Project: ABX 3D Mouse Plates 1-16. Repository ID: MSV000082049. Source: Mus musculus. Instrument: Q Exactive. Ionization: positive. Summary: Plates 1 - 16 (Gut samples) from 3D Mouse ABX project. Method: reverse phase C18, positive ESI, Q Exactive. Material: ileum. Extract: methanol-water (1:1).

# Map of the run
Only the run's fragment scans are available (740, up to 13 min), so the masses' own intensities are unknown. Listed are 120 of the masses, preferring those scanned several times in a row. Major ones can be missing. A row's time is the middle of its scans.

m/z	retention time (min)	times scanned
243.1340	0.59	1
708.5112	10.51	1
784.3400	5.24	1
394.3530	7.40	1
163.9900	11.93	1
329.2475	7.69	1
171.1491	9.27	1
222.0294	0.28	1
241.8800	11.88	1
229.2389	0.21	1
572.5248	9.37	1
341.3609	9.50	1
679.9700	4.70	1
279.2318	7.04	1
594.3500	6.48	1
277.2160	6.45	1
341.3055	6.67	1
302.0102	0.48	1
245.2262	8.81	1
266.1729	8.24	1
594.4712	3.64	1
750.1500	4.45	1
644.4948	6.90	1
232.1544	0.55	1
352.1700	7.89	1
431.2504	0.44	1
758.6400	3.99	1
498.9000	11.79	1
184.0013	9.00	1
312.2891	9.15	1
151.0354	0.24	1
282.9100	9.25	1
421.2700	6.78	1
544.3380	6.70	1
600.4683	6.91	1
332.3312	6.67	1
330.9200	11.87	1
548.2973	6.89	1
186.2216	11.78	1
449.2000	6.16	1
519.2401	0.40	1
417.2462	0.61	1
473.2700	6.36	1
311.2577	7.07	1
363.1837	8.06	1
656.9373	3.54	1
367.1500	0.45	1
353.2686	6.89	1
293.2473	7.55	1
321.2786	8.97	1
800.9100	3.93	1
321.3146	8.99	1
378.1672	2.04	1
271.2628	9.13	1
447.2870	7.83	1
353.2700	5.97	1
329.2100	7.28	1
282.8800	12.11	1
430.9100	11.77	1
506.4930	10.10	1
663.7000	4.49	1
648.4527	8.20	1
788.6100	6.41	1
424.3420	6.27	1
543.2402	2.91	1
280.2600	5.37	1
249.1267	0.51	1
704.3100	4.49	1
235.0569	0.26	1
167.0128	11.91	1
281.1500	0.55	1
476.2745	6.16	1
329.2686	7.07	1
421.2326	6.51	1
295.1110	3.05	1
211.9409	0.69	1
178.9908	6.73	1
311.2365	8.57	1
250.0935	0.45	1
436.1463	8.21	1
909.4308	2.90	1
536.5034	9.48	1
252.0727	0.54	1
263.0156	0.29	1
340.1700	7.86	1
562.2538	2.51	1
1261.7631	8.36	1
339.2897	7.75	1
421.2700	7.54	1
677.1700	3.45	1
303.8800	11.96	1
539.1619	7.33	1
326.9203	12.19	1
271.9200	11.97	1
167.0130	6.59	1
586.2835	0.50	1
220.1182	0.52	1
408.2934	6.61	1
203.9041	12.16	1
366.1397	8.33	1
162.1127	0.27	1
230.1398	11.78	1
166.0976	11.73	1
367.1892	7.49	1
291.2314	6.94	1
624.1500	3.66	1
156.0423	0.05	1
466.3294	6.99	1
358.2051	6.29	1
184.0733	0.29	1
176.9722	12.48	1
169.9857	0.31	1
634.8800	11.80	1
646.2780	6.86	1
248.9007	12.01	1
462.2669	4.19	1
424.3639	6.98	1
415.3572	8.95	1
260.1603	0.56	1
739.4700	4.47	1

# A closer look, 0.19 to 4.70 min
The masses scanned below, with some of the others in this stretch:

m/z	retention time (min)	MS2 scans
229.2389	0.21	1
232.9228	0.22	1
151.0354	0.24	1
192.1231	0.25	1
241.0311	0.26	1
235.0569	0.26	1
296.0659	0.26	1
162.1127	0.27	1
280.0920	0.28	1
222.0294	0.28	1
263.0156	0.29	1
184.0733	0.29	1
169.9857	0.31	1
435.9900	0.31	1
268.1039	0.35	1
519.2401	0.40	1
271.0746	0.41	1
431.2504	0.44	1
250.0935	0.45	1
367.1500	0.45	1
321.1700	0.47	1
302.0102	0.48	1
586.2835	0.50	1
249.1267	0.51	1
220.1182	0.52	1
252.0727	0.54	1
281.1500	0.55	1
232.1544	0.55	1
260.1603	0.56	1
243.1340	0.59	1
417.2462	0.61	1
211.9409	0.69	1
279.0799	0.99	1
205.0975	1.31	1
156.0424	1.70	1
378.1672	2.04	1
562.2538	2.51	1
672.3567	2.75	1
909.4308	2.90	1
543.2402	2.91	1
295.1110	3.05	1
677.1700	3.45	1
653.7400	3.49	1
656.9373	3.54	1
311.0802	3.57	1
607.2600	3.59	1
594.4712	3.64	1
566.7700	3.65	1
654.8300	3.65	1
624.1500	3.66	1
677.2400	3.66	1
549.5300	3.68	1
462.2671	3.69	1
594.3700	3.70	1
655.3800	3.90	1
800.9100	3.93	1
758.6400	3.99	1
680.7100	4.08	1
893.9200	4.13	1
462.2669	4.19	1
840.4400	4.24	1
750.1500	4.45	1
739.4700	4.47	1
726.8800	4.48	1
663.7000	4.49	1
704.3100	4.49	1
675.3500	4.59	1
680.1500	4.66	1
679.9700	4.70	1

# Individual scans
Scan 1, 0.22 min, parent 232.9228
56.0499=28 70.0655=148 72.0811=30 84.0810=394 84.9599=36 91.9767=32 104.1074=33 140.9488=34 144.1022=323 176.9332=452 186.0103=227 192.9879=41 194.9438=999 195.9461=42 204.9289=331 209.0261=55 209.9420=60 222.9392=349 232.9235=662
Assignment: Reads as inorganic or metal-containing ion. A better scan would help confirm this.

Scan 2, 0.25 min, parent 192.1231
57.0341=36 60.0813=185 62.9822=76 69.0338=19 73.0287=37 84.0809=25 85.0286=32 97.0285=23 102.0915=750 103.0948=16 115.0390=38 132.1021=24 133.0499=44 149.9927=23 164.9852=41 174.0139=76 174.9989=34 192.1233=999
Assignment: Composition C8H18NO4+; not identified further.
Chance of each structure for C8H18NO4 [M]+:
  C[N+](C)(C)CC(O)C(O)C(O)C=O (in silico): 0.10
  C[N+](C)(C)CC1OC(O)C(O)C1O (in silico): 0.05
  other: 0.85
Fragment ions:
  m/z 192.1233 C8H18NO4+ precursor
  m/z 133.0499 C5H9O4+ (loss of C3H9N)
  m/z 115.0390 C5H7O3+
  m/z 102.0915 C5H12NO+ (loss of C3H6O3)
  m/z 85.0286 C4H5O2+
  m/z 73.0287 C3H5O2+
  m/z 60.0813 C3H10N+
  m/z 57.0341 C3H5O+

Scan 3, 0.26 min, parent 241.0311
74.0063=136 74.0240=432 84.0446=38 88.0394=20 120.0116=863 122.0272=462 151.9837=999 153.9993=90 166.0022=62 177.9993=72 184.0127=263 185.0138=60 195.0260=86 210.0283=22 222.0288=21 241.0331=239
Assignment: Putatively Cystine (C6H12N2O4S2, [M+H]+): NC(CSSCC(N)C(=O)O)C(=O)O Regioisomers cannot be ruled out by MS2. Compound class: Carboxylic acids and derivatives.
Fragment ions:
  m/z 241.0331 C6H13N2O4S2+ precursor
  m/z 195.0260 C5H11N2O2S2+ (loss of CH2O2)
  m/z 177.9993 C5H8NO2S2+ (loss of CH5NO2)
  m/z 153.9993 C3H8NO2S2+ (loss of C3H5NO2)
  m/z 151.9837 C3H6NO2S2+ (loss of C3H7NO2)
  m/z 122.0272 C3H8NO2S+
  m/z 120.0116 C3H6NO2S+
  m/z 88.0394 C3H6NO2+
  m/z 74.0240 C2H4NO2+
  m/z 74.0063 C2H4NS+

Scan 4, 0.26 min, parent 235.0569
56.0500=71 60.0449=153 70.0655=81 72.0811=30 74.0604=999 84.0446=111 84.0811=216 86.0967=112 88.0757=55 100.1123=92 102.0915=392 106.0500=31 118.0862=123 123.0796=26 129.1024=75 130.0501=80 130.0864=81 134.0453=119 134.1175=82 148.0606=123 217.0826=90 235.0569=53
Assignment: Composition C6H13KN4NaO2+; not identified further. Another ion of the same compound would help confirm this.
Fragment ions:
  m/z 235.0569 C6H13KN4NaO2+ precursor
  m/z 129.1024 C6H13N2O+
  m/z 118.0862 C5H12NO2+
  m/z 102.0915 C5H12NO+
  m/z 88.0757 C4H10NO+
  m/z 86.0967 C5H12N+
  m/z 84.0811 C5H10N+
  m/z 84.0446 C4H6NO+
  m/z 74.0604 C3H8NO+
  m/z 70.0655 C4H8N+
  m/z 60.0449 C2H6NO+
  m/z 56.0500 C3H6N+

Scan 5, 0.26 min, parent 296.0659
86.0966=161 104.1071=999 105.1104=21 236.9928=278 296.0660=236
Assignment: C8H20NO6P, seen as [M+K]+; assigned to Glycero-3-phosphocholine, C[N+](C)(C)CCOP(=O)([O-])OCC(O)CO. Class: Glycerophospholipids.
Chance of each structure for C8H20NO6P [M+K]+:
  Glycero-3-phosphocholine, C[N+](C)(C)CCOP(=O)([O-])OCC(O)CO: 0.95
  other: 0.05
Fragment ions:
  m/z 296.0660 C8H20KNO6P+ precursor
  m/z 236.9928 C5H11KO6P+ from *CCOP(=O)([O-])OCC(O)CO
  m/z 104.1071 C5H14NO+ choline
  m/z 86.0966 C5H12N+

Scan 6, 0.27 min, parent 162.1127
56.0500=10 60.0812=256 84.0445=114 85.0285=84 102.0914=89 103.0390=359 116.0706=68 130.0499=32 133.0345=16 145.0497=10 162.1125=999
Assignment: Composition C7H16NO3+; not identified further. Class: Organonitrogen compounds.
Fragment ions:
  m/z 162.1125 C7H16NO3+ precursor
  m/z 116.0706 C5H10NO2+ (loss of C2H6O)
  m/z 103.0390 C4H7O3+ (loss of C3H9N)
  m/z 102.0914 C5H12NO+ (loss of C2H4O2)
  m/z 85.0285 C4H5O2+
  m/z 84.0445 C4H6NO+
  m/z 60.0812 C3H10N+

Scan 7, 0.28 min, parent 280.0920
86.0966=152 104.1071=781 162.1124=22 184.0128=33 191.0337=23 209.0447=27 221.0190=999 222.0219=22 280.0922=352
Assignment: Comes out with scan 5, and together they fit one molecule, C8H20NO6P, as [M+K]+ there and [M+Na]+ here. C8H20NO6P, seen as [M+Na]+; assigned to Glycero-3-phosphocholine, C[N+](C)(C)CCOP(=O)([O-])OCC(O)CO. Class: Glycerophospholipids.
Chance of each structure for C8H20NO6P [M+Na]+:
  Glycero-3-phosphocholine, C[N+](C)(C)CCOP(=O)([O-])OCC(O)CO: 0.98
  other: 0.02
Fragment ions:
  m/z 280.0922 C8H20NNaO6P+ precursor
  m/z 221.0190 C5H11NaO6P+ from *CCOP(=O)([O-])OCC(O)CO
  m/z 104.1071 C5H14NO+ choline
  m/z 86.0966 C5H12N+

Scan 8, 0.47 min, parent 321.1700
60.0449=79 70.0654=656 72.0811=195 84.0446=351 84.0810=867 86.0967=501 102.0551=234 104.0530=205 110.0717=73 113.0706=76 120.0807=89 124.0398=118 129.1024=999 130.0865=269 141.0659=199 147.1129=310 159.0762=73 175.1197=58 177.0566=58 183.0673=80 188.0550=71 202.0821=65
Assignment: By mass alone: 159.0762 C6H11N2O3+, 147.1129 C6H15N2O2+, 141.0659 C6H9N2O2+, 130.0865 C6H12NO2+, 129.1024 C6H13N2O+, 120.0807 C8H10N+, 113.0706 C5H9N2O+, 110.0717 C5H8N3+, 102.0551 C4H8NO2+, 86.0967 C5H12N+, 84.0810 C5H10N+, 84.0446 C4H6NO+, 72.0811 C4H10N+, 70.0654 C4H8N+, 60.0449 C2H6NO+. Commonly read as 86.0967 (leucine or isoleucine immonium), 84.0810 (lysine or pipecolate immonium), 84.0446 (glutamate or glutamine fragment), though other structures fit.

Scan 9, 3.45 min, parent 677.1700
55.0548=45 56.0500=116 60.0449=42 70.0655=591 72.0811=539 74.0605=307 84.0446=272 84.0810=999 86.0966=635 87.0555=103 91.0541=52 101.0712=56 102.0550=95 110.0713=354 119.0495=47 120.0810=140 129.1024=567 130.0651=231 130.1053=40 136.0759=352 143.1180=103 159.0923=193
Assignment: By mass alone: 159.0923 C10H11N2+, 143.1180 C7H15N2O+, 136.0759 C8H10NO+, 130.0651 C9H8N+, 129.1024 C6H13N2O+, 120.0810 C8H10N+, 110.0713 C5H8N3+, 102.0550 C4H8NO2+, 101.0712 C4H9N2O+, 91.0541 C7H7+, 87.0555 C3H7N2O+, 86.0966 C5H12N+, 84.0810 C5H10N+, 84.0446 C4H6NO+, 74.0605 C3H8NO+, 72.0811 C4H10N+, 70.0655 C4H8N+, 56.0500 C3H6N+. Commonly read as 159.0923 (tryptophan immonium), 136.0759 (tyrosine immonium), 130.0651 (indole methylene), though other structures fit. Candidate ion formulas, none certain: C25H34N4O16P+ 0.09.

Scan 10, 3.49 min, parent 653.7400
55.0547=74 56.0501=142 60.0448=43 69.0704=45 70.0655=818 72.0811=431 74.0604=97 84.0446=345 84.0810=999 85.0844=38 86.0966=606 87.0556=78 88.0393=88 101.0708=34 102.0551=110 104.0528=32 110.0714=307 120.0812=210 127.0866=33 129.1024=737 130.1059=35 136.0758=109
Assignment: By mass alone: 136.0758 C8H10NO+, 129.1024 C6H13N2O+, 120.0812 C8H10N+, 110.0714 C5H8N3+, 102.0551 C4H8NO2+, 88.0393 C3H6NO2+, 87.0556 C3H7N2O+, 86.0966 C5H12N+, 84.0810 C5H10N+, 84.0446 C4H6NO+, 74.0604 C3H8NO+, 72.0811 C4H10N+, 70.0655 C4H8N+, 56.0501 C3H6N+, 55.0547 C4H7+. Commonly read as 120.0812 (phenylalanine immonium), 110.0714 (histidine immonium), 86.0966 (leucine or isoleucine immonium), though other structures fit.

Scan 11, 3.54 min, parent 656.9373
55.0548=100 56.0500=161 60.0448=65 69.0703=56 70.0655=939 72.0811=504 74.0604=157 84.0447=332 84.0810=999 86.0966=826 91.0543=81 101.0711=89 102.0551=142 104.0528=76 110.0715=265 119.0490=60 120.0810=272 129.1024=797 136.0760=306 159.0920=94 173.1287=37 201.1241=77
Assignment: By mass alone: 159.0920 C10H11N2+, 136.0760 C8H10NO+, 129.1024 C6H13N2O+, 120.0810 C8H10N+, 110.0715 C5H8N3+, 102.0551 C4H8NO2+, 101.0711 C4H9N2O+, 91.0543 C7H7+, 86.0966 C5H12N+, 84.0810 C5H10N+, 84.0447 C4H6NO+, 74.0604 C3H8NO+, 72.0811 C4H10N+, 70.0655 C4H8N+, 69.0703 C5H9+, 60.0448 C2H6NO+, 56.0500 C3H6N+, 55.0548 C4H7+. Commonly read as 136.0760 (tyrosine immonium), 120.0810 (phenylalanine immonium), 110.0715 (histidine immonium), though other structures fit.

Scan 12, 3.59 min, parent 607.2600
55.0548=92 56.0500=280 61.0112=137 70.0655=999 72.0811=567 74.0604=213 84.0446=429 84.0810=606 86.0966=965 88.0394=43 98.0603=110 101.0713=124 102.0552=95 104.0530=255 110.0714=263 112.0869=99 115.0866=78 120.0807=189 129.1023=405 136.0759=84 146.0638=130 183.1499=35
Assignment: By mass alone: 136.0759 C8H10NO+, 129.1023 C6H13N2O+, 120.0807 C8H10N+, 115.0866 C5H11N2O+, 112.0869 C5H10N3+, 110.0714 C5H8N3+, 102.0552 C4H8NO2+, 101.0713 C4H9N2O+, 98.0603 C5H8NO+, 86.0966 C5H12N+, 84.0810 C5H10N+, 84.0446 C4H6NO+, 74.0604 C3H8NO+, 72.0811 C4H10N+, 70.0655 C4H8N+, 56.0500 C3H6N+, 55.0548 C4H7+. Commonly read as 120.0807 (phenylalanine immonium), 110.0714 (histidine immonium), 86.0966 (leucine or isoleucine immonium), though other structures fit.

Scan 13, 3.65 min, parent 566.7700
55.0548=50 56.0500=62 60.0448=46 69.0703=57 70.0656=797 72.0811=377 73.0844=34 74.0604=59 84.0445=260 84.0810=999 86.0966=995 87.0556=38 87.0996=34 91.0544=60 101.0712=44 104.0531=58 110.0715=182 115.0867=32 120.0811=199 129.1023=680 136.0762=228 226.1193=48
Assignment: By mass alone: 136.0762 C8H10NO+, 129.1023 C6H13N2O+, 120.0811 C8H10N+, 110.0715 C5H8N3+, 91.0544 C7H7+, 86.0966 C5H12N+, 84.0810 C5H10N+, 84.0445 C4H6NO+, 74.0604 C3H8NO+, 72.0811 C4H10N+, 70.0656 C4H8N+, 69.0703 C5H9+, 56.0500 C3H6N+, 55.0548 C4H7+. Commonly read as 136.0762 (tyrosine immonium), 120.0811 (phenylalanine immonium), 110.0715 (histidine immonium), though other structures fit.

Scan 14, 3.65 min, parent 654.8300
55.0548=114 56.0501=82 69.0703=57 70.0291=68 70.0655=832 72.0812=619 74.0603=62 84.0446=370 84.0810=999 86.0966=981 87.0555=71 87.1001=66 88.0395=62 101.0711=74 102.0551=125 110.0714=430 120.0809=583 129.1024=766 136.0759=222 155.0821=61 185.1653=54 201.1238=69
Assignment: By mass alone: 155.0821 C7H11N2O2+, 136.0759 C8H10NO+, 129.1024 C6H13N2O+, 120.0809 C8H10N+, 110.0714 C5H8N3+, 102.0551 C4H8NO2+, 101.0711 C4H9N2O+, 88.0395 C3H6NO2+, 87.0555 C3H7N2O+, 86.0966 C5H12N+, 84.0810 C5H10N+, 84.0446 C4H6NO+, 74.0603 C3H8NO+, 72.0812 C4H10N+, 70.0655 C4H8N+, 70.0291 C3H4NO+, 69.0703 C5H9+, 56.0501 C3H6N+, 55.0548 C4H7+. Commonly read as 136.0759 (tyrosine immonium), 120.0809 (phenylalanine immonium), 110.0714 (histidine immonium), though other structures fit.

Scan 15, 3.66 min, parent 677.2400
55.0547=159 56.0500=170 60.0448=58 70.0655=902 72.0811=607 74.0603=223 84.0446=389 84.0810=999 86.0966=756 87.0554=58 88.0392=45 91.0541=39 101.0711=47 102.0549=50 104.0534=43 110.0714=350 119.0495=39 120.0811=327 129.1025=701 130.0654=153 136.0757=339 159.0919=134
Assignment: Candidate ion formulas, none certain: C28H41N2O17+ 0.56. If C28H41N2O17+: peaks explained: 159.0919 C10H11N2+, 136.0757 C8H10NO+, 130.0654 C9H8N+, 129.1025 C6H13N2O+, 120.0811 C8H10N+, 102.0549 C4H8NO2+, 101.0711 C4H9N2O+, 88.0392 C3H6NO2+, 87.0554 C3H7N2O+, 86.0966 C5H12N+, 84.0810 C5H10N+, 84.0446 C4H6NO+, 74.0603 C3H8NO+, 72.0811 C4H10N+, 70.0655 C4H8N+, 60.0448 C2H6NO+, 56.0500 C3H6N+, 55.0547 C4H7+.

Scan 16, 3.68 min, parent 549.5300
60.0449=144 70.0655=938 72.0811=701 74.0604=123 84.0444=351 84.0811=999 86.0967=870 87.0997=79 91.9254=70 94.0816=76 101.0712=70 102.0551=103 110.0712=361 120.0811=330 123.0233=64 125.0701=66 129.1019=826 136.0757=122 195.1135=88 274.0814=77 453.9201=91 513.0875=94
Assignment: By mass alone: 136.0757 C8H10NO+, 120.0811 C8H10N+, 110.0712 C5H8N3+, 102.0551 C4H8NO2+, 101.0712 C4H9N2O+, 86.0967 C5H12N+, 84.0811 C5H10N+, 84.0444 C4H6NO+, 74.0604 C3H8NO+, 72.0811 C4H10N+, 70.0655 C4H8N+, 60.0449 C2H6NO+. Commonly read as 120.0811 (phenylalanine immonium), 110.0712 (histidine immonium), 86.0967 (leucine or isoleucine immonium), though other structures fit.

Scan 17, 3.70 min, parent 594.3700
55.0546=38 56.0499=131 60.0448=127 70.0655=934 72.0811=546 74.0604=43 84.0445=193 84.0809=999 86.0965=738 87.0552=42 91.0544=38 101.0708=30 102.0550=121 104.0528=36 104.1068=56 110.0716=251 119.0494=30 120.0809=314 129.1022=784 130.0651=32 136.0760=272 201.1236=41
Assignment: By mass alone: 136.0760 C8H10NO+, 129.1022 C6H13N2O+, 120.0809 C8H10N+, 110.0716 C5H8N3+, 104.1068 C5H14NO+, 102.0550 C4H8NO2+, 86.0965 C5H12N+, 84.0809 C5H10N+, 84.0445 C4H6NO+, 72.0811 C4H10N+, 70.0655 C4H8N+, 60.0448 C2H6NO+, 56.0499 C3H6N+. Commonly read as 136.0760 (tyrosine immonium), 120.0809 (phenylalanine immonium), 110.0716 (histidine immonium), though other structures fit.

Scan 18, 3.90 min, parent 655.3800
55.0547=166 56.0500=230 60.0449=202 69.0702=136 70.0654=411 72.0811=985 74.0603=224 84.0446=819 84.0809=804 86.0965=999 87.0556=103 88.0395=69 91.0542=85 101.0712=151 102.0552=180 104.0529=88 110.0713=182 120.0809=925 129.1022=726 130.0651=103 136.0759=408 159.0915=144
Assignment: Tentative composition C34H51N6O7+. Another ion of the same compound would help confirm this.
Fragment ions:
  m/z 159.0915 C10H11N2+
  m/z 136.0759 C8H10NO+
  m/z 130.0651 C9H8N+
  m/z 129.1022 C6H13N2O+
  m/z 120.0809 C8H10N+
  m/z 110.0713 C5H8N3+
  m/z 102.0552 C4H8NO2+
  m/z 101.0712 C4H9N2O+
  m/z 91.0542 C7H7+
  m/z 88.0395 C3H6NO2+
  m/z 87.0556 C3H7N2O+
  m/z 86.0965 C5H12N+
  m/z 84.0809 C5H10N+
  m/z 84.0446 C4H6NO+
  m/z 74.0603 C3H8NO+
  m/z 72.0811 C4H10N+
  m/z 70.0654 C4H8N+
  m/z 69.0702 C5H9+
  m/z 60.0449 C2H6NO+
  m/z 56.0500 C3H6N+
  m/z 55.0547 C4H7+

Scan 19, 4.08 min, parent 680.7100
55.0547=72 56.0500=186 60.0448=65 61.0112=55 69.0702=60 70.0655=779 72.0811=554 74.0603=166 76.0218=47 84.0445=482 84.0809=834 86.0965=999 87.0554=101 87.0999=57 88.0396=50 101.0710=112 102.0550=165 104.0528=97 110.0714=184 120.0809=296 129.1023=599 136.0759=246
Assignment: By mass alone: 136.0759 C8H10NO+, 129.1023 C6H13N2O+, 120.0809 C8H10N+, 110.0714 C5H8N3+, 102.0550 C4H8NO2+, 101.0710 C4H9N2O+, 88.0396 C3H6NO2+, 87.0554 C3H7N2O+, 86.0965 C5H12N+, 84.0809 C5H10N+, 84.0445 C4H6NO+, 74.0603 C3H8NO+, 72.0811 C4H10N+, 70.0655 C4H8N+, 69.0702 C5H9+, 60.0448 C2H6NO+, 56.0500 C3H6N+, 55.0547 C4H7+. Commonly read as 136.0759 (tyrosine immonium), 120.0809 (phenylalanine immonium), 110.0714 (histidine immonium), though other structures fit.

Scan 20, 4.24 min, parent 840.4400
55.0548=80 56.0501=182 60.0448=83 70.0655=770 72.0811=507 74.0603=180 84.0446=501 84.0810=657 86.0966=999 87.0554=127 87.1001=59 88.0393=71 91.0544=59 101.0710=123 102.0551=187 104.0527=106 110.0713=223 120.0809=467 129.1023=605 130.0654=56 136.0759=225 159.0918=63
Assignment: By mass alone: 159.0918 C10H11N2+, 136.0759 C8H10NO+, 130.0654 C9H8N+, 129.1023 C6H13N2O+, 120.0809 C8H10N+, 110.0713 C5H8N3+, 102.0551 C4H8NO2+, 101.0710 C4H9N2O+, 91.0544 C7H7+, 88.0393 C3H6NO2+, 87.0554 C3H7N2O+, 86.0966 C5H12N+, 84.0810 C5H10N+, 84.0446 C4H6NO+, 74.0603 C3H8NO+, 72.0811 C4H10N+, 70.0655 C4H8N+, 60.0448 C2H6NO+, 56.0501 C3H6N+, 55.0548 C4H7+. Commonly read as 136.0759 (tyrosine immonium), 120.0809 (phenylalanine immonium), 110.0713 (histidine immonium), though other structures fit.

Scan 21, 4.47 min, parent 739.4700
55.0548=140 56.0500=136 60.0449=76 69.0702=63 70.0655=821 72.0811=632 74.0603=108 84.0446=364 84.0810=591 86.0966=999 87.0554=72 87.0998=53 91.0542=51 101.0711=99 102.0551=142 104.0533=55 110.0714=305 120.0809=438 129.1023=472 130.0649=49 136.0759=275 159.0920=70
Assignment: By mass alone: 159.0920 C10H11N2+, 136.0759 C8H10NO+, 129.1023 C6H13N2O+, 120.0809 C8H10N+, 110.0714 C5H8N3+, 102.0551 C4H8NO2+, 101.0711 C4H9N2O+, 91.0542 C7H7+, 87.0554 C3H7N2O+, 86.0966 C5H12N+, 84.0810 C5H10N+, 84.0446 C4H6NO+, 74.0603 C3H8NO+, 72.0811 C4H10N+, 70.0655 C4H8N+, 69.0702 C5H9+, 60.0449 C2H6NO+, 56.0500 C3H6N+, 55.0548 C4H7+. Commonly read as 136.0759 (tyrosine immonium), 120.0809 (phenylalanine immonium), 110.0714 (histidine immonium), though other structures fit.

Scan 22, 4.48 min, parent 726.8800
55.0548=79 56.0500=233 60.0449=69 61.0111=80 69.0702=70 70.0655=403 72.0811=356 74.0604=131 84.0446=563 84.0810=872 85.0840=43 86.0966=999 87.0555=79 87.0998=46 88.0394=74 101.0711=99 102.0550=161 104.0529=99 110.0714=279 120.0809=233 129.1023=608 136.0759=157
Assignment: By mass alone: 136.0759 C8H10NO+, 129.1023 C6H13N2O+, 120.0809 C8H10N+, 110.0714 C5H8N3+, 102.0550 C4H8NO2+, 101.0711 C4H9N2O+, 88.0394 C3H6NO2+, 87.0555 C3H7N2O+, 86.0966 C5H12N+, 84.0810 C5H10N+, 84.0446 C4H6NO+, 74.0604 C3H8NO+, 72.0811 C4H10N+, 70.0655 C4H8N+, 69.0702 C5H9+, 60.0449 C2H6NO+, 56.0500 C3H6N+, 55.0548 C4H7+. Commonly read as 136.0759 (tyrosine immonium), 120.0809 (phenylalanine immonium), 110.0714 (histidine immonium), though other structures fit.

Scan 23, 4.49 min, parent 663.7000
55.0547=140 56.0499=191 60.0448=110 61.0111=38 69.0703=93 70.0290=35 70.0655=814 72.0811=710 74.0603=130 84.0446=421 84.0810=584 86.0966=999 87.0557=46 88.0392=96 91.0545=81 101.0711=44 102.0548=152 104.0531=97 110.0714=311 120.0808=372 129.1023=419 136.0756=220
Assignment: By mass alone: 129.1023 C6H13N2O+, 120.0808 C8H10N+, 110.0714 C5H8N3+, 102.0548 C4H8NO2+, 91.0545 C7H7+, 88.0392 C3H6NO2+, 86.0966 C5H12N+, 84.0810 C5H10N+, 84.0446 C4H6NO+, 74.0603 C3H8NO+, 72.0811 C4H10N+, 70.0655 C4H8N+, 69.0703 C5H9+, 60.0448 C2H6NO+, 56.0499 C3H6N+, 55.0547 C4H7+. Commonly read as 120.0808 (phenylalanine immonium), 110.0714 (histidine immonium), 86.0966 (leucine or isoleucine immonium), though other structures fit.

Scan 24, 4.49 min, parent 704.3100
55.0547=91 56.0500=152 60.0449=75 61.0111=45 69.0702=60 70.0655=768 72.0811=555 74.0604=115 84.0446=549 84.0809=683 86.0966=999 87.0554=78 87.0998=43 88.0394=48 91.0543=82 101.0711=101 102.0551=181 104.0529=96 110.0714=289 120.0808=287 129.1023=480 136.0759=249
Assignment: By mass alone: 136.0759 C8H10NO+, 129.1023 C6H13N2O+, 120.0808 C8H10N+, 110.0714 C5H8N3+, 102.0551 C4H8NO2+, 101.0711 C4H9N2O+, 91.0543 C7H7+, 87.0554 C3H7N2O+, 86.0966 C5H12N+, 84.0809 C5H10N+, 84.0446 C4H6NO+, 74.0604 C3H8NO+, 72.0811 C4H10N+, 70.0655 C4H8N+, 69.0702 C5H9+, 60.0449 C2H6NO+, 56.0500 C3H6N+, 55.0547 C4H7+. Commonly read as 136.0759 (tyrosine immonium), 120.0808 (phenylalanine immonium), 110.0714 (histidine immonium), though other structures fit.

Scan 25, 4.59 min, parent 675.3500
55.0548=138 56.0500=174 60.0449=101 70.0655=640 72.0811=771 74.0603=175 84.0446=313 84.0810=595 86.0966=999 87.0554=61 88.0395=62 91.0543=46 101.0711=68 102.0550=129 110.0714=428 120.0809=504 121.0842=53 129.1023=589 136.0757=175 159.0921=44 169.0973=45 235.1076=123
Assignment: By mass alone: 136.0757 C8H10NO+, 129.1023 C6H13N2O+, 120.0809 C8H10N+, 110.0714 C5H8N3+, 102.0550 C4H8NO2+, 101.0711 C4H9N2O+, 88.0395 C3H6NO2+, 87.0554 C3H7N2O+, 86.0966 C5H12N+, 84.0810 C5H10N+, 84.0446 C4H6NO+, 74.0603 C3H8NO+, 72.0811 C4H10N+, 70.0655 C4H8N+, 60.0449 C2H6NO+, 56.0500 C3H6N+, 55.0548 C4H7+. Commonly read as 136.0757 (tyrosine immonium), 120.0809 (phenylalanine immonium), 110.0714 (histidine immonium), though other structures fit.

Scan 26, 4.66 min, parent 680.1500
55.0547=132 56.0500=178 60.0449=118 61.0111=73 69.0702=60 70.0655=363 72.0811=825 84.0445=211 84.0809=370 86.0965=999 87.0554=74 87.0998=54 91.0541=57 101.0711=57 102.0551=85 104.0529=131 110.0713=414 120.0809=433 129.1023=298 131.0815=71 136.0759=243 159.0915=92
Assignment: By mass alone: 159.0915 C10H11N2+, 136.0759 C8H10NO+, 131.0815 C5H11N2O2+, 129.1023 C6H13N2O+, 120.0809 C8H10N+, 110.0713 C5H8N3+, 102.0551 C4H8NO2+, 101.0711 C4H9N2O+, 91.0541 C7H7+, 87.0554 C3H7N2O+, 86.0965 C5H12N+, 84.0809 C5H10N+, 84.0445 C4H6NO+, 72.0811 C4H10N+, 70.0655 C4H8N+, 69.0702 C5H9+, 60.0449 C2H6NO+, 56.0500 C3H6N+, 55.0547 C4H7+. Commonly read as 136.0759 (tyrosine immonium), 120.0809 (phenylalanine immonium), 110.0713 (histidine immonium), though other structures fit.

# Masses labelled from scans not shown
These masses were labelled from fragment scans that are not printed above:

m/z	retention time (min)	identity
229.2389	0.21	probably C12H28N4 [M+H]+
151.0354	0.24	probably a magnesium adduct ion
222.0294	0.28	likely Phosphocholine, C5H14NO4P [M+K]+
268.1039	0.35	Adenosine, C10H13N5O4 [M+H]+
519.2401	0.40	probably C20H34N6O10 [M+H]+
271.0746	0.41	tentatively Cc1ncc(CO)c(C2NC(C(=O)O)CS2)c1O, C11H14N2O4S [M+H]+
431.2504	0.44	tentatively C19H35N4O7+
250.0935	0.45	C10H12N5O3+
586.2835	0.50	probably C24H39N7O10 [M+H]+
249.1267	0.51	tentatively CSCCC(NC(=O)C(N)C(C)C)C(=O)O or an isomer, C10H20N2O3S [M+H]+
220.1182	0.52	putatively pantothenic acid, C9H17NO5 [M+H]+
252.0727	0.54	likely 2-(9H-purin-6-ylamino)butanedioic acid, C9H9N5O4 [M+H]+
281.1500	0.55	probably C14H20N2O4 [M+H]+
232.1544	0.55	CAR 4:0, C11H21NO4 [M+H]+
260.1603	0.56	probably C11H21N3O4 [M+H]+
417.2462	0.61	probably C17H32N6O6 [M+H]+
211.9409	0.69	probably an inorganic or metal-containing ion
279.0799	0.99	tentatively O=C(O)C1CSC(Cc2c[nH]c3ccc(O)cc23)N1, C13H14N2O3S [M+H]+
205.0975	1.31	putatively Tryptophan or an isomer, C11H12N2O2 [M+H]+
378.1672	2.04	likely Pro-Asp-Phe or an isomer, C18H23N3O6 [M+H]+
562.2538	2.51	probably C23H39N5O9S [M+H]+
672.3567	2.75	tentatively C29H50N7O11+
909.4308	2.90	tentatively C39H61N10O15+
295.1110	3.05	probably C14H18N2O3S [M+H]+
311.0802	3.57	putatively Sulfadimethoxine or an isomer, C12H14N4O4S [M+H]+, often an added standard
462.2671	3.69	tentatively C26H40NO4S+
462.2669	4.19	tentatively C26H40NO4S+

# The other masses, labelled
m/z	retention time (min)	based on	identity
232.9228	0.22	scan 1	probably an inorganic or metal-containing ion
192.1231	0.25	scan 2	C8H18NO4+
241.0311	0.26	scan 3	putatively Cystine, C6H12N2O4S2 [M+H]+
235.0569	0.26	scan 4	probably C6H13KN4NaO2+
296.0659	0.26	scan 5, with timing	probably [M+K]+ of the molecule that gives 280.0920 (Glycero-3-phosphocholine)
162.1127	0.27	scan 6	C7H16NO3+
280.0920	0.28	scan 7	Glycero-3-phosphocholine, C8H20NO6P [M+Na]+
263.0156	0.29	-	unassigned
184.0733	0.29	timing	probably [M+H]+ of the molecule that gives 222.0294 (likely Phosphocholine)
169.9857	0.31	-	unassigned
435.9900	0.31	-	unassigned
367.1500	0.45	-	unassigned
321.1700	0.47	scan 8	unassigned
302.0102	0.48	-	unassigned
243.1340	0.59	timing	probably [M+H-NH3]+ of the molecule that gives 260.1603 (C11H21N3O4)
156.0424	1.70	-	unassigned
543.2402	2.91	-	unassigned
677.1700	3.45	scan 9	unassigned
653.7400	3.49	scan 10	unassigned
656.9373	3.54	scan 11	unassigned
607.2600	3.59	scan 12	unassigned
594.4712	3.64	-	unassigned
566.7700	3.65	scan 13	unassigned
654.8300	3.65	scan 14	unassigned
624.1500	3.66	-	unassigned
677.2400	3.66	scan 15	unassigned
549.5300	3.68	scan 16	unassigned
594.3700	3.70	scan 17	unassigned
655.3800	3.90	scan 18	tentatively C34H51N6O7+
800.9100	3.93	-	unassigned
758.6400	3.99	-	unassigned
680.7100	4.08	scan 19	unassigned
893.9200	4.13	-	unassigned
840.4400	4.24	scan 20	unassigned
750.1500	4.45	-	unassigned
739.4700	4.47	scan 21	unassigned
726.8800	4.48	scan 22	unassigned
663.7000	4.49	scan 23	unassigned
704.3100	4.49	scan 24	unassigned
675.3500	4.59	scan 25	unassigned
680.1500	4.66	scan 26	unassigned
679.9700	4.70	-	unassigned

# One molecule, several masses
- At 0.28 min, 2 masses probably come from one molecule, Glycero-3-phosphocholine (C8H20NO6P): 280.0920 [M+Na]+ and 296.0659 [M+K]+.
- At 0.28 min, 2 masses probably come from one molecule, likely Phosphocholine (C5H14NO4P): 222.0294 [M+K]+ and 184.0733 [M+H]+.
- At 0.56 min, 2 masses probably come from one molecule, C11H21N3O4: 260.1603 [M+H]+ and 243.1340 [M+H-NH3]+.